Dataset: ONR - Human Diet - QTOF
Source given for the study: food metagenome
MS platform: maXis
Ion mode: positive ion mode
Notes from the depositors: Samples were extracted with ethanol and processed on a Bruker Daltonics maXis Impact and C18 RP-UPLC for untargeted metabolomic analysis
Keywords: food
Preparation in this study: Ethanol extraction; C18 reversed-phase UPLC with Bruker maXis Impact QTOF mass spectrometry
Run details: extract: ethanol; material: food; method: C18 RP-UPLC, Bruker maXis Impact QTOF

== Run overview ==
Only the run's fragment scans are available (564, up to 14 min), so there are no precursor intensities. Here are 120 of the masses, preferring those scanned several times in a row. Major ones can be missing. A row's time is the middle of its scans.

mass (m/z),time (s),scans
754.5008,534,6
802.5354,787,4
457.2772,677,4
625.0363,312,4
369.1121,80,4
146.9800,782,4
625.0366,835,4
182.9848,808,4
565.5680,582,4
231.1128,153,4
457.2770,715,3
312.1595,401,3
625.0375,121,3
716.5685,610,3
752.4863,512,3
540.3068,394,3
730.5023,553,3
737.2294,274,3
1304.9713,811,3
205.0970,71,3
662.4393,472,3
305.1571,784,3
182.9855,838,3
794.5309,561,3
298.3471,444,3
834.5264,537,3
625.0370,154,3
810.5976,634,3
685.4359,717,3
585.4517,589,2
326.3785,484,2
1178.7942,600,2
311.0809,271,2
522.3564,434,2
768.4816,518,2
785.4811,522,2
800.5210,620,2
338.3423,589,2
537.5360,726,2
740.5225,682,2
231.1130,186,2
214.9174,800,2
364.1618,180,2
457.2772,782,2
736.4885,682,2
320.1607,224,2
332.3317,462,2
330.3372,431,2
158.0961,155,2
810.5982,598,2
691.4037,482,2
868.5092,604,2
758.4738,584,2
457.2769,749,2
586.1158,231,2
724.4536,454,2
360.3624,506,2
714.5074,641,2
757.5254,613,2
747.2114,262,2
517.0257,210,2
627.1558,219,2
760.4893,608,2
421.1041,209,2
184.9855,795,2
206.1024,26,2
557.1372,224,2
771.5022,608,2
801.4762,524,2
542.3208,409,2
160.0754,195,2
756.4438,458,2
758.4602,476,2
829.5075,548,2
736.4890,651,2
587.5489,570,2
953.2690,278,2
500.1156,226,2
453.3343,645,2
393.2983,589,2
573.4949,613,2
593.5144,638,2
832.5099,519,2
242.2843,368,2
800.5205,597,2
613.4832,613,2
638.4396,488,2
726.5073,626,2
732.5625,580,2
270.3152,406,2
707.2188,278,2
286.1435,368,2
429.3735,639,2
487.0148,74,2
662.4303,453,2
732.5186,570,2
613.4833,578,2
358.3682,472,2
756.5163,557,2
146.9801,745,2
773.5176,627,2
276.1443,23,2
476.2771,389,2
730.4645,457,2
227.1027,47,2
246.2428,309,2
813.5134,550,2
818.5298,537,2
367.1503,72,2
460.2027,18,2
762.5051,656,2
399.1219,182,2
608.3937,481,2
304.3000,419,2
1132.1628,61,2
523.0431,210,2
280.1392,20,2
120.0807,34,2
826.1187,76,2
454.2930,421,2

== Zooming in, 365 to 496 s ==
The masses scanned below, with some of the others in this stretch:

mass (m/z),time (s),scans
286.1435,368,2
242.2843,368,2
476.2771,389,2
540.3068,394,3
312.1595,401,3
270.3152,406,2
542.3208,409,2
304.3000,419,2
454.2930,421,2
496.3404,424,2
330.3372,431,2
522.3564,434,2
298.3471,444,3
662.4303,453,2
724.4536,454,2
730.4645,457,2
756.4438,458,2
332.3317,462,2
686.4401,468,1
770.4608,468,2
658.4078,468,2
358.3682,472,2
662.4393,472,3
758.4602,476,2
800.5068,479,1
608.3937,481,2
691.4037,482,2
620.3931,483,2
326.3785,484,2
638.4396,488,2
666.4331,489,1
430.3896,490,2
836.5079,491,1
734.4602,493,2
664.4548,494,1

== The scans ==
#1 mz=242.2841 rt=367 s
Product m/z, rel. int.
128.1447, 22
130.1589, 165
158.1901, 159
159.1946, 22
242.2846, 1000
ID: Composition C16H36N+; not identified further. Class: Organonitrogen compounds.
Annotated peaks:
242.2846 = C16H36N+ (precursor)
158.1901 = C10H24N+ (C6H12 lost)
130.1589 = C8H20N+

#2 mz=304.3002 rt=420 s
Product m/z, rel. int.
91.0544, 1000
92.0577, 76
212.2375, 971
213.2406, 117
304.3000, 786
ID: Benzododecinium, CCCCCCCCCCCC[N+](C)(C)Cc1ccccc1 or a close isomer (C21H38N, [M]+).
Annotated peaks:
304.3000 = C21H38N+ (precursor)
212.2375 = C14H30N+ (C7H8 lost)
91.0544 = C7H7+

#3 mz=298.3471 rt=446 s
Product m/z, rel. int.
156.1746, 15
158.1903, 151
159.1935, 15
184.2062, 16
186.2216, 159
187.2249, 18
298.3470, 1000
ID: Composition C20H44N+; not identified further. Class: Organonitrogen compounds.
Annotated peaks:
298.3470 = C20H44N+ (precursor)
186.2216 = C12H28N+
184.2062 = C12H26N+
158.1903 = C10H24N+
156.1746 = C10H22N+

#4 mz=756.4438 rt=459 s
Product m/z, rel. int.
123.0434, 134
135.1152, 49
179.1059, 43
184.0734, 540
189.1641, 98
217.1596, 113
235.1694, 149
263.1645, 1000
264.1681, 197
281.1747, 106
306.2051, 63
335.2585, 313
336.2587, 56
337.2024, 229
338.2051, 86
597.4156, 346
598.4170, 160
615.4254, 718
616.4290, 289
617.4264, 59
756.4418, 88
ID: Precursor loses C2H8NO4P to 615.4254. Formula candidates: C41H62N3O10+ 0.15.

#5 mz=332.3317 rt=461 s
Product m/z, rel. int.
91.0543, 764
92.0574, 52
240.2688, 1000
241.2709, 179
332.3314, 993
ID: Benzyl-dimethyl-tetradecylammonium, CCCCCCCCCCCCCC[N+](C)(C)Cc1ccccc1 or a close isomer (C23H42N, [M]+). Class: Benzene and substituted derivatives.
Annotated peaks:
332.3314 = C23H42N+ (precursor)
240.2688 = C16H34N+ (C7H8 lost)
91.0543 = C7H7+

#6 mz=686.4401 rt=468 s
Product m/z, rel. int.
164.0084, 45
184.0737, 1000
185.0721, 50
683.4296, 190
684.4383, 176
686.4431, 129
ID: Ion formula probably C36H65NO9P+. Class: Glycerophospholipids.
Annotated peaks:
184.0737 = C5H15NO4P+

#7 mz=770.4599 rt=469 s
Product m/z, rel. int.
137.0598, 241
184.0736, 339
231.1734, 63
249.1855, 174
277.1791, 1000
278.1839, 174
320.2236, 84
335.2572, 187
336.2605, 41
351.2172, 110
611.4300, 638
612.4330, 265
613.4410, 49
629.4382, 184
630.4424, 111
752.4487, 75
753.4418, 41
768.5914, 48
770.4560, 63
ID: Precursor loses C2H8NO4P to 629.4382. Small ions: 137.0598 C8H9O2+.

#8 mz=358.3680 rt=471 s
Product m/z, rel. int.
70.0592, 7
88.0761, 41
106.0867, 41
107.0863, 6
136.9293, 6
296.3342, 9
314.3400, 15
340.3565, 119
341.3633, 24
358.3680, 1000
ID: Composition C22H48NO2+; not identified further.
Annotated peaks:
358.3680 = C22H48NO2+ (precursor)
340.3565 = C22H46NO+ (H2O lost)
107.0863 = C8H11+

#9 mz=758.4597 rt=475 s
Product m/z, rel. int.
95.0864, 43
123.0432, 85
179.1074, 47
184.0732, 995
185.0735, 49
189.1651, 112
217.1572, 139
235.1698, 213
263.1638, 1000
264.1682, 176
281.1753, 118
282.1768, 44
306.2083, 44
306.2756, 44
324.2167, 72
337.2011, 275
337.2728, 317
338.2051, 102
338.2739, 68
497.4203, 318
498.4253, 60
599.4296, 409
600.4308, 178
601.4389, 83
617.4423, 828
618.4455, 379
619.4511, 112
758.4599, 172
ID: Ion formula probably C39H69NO11P+. Class: Glycerophospholipids.
Annotated peaks:
758.4599 = C39H69NO11P+ (precursor)
617.4423 = C37H61O7+
601.4389 = C37H62O4P+
497.4203 = C30H57O5+
337.2728 = C21H37O3+
337.2011 = C19H29O5+
324.2167 = C18H30NO4+
281.1753 = C16H25O4+
263.1638 = C16H23O3+
235.1698 = C15H23O2+
184.0732 = C5H15NO4P+
179.1074 = C11H15O2+
123.0432 = C7H7O2+
95.0864 = C7H11+

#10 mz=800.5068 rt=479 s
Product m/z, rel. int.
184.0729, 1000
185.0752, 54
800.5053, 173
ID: Composition C42H75NO11P+; not identified further.
Annotated peaks:
800.5053 = C42H75NO11P+ (precursor)
184.0729 = C5H15NO4P+

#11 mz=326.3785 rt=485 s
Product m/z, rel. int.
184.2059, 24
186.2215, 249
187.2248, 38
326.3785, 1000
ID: Didecyl-dimethylammonium, CCCCCCCCCC[N+](C)(C)CCCCCCCCCC or a close isomer (C22H48N, [M]+). Class: Organonitrogen compounds.
Annotated peaks:
326.3785 = C22H48N+ (precursor)
186.2215 = C12H28N+
184.2059 = C12H26N+

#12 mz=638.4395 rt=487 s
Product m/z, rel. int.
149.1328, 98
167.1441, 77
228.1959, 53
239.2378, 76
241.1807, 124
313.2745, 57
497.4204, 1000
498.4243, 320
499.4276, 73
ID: Composition C32H65NO9P+; not identified further. Class: Glycerophospholipids.
Annotated peaks:
497.4204 = C30H57O5+
228.1959 = C13H26NO2+
149.1328 = C11H17+

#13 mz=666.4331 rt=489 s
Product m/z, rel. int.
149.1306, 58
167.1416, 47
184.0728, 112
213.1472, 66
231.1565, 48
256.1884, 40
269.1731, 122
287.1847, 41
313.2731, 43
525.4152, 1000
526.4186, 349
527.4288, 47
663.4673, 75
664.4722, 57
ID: Composition C33H65NO10P+; not identified further. Class: Glycerophospholipids.
Annotated peaks:
527.4288 = C31H59O6+
525.4152 = C31H57O6+
313.2731 = C19H37O3+
287.1847 = C15H27O5+
184.0728 = C5H15NO4P+

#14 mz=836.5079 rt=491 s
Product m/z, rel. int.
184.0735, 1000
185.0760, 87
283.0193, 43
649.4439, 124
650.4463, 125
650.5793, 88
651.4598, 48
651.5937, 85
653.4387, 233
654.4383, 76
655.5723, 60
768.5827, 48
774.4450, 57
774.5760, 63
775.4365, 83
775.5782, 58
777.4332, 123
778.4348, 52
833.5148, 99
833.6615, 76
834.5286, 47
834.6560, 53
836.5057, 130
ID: Ion formula probably C45H75NO11P+. Class: Glycerophospholipids.
Annotated peaks:
836.5057 = C45H75NO11P+ (precursor)
777.4332 = C42H66O11P+ (C3H9N lost)
184.0735 = C5H15NO4P+

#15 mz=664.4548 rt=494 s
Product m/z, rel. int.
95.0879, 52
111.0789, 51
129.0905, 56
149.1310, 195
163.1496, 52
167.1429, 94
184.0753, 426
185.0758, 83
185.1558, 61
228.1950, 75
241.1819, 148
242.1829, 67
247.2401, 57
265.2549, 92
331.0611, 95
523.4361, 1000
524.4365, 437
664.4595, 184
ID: Composition C34H67NO9P+; not identified further. Class: Glycerophospholipids.
Annotated peaks:
664.4595 = C34H67NO9P+ (precursor)
523.4361 = C32H59O5+
241.1819 = C17H23N+•
228.1950 = C13H26NO2+
184.0753 = C12H10NO+
167.1429 = C11H19O+
129.0905 = C7H13O2+

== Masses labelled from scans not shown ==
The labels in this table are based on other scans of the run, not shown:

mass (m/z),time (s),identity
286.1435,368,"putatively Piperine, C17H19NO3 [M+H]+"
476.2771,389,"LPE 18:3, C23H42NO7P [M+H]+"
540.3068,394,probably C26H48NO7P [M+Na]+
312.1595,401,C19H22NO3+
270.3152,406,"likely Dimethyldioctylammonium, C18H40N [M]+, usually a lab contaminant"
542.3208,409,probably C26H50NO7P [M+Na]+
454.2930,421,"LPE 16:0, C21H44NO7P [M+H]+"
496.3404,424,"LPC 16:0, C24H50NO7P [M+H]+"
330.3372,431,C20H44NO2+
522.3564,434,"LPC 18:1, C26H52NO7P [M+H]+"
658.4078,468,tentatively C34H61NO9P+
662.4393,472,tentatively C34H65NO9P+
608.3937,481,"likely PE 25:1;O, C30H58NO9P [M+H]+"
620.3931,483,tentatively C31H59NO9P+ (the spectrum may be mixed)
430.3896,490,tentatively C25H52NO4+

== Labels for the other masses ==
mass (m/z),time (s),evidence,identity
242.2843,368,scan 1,C16H36N+
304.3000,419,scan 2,"Benzododecinium or an isomer, C21H38N [M]+, usually a lab contaminant"
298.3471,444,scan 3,C20H44N+
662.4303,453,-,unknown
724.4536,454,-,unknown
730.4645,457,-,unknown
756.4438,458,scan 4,unknown
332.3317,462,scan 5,"Benzyl-dimethyl-tetradecylammonium or an isomer, C23H42N [M]+, usually a lab contaminant"
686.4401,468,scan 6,tentatively C36H65NO9P+
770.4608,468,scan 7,unknown
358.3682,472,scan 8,C22H48NO2+
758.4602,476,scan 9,tentatively C39H69NO11P+
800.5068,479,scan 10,C42H75NO11P+
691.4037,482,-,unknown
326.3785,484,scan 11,"Didecyl-dimethylammonium or an isomer, C22H48N [M]+, usually a lab contaminant"
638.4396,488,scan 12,C32H65NO9P+
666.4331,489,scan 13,C33H65NO10P+
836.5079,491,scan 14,tentatively C45H75NO11P+
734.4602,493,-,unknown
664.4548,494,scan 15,C34H67NO9P+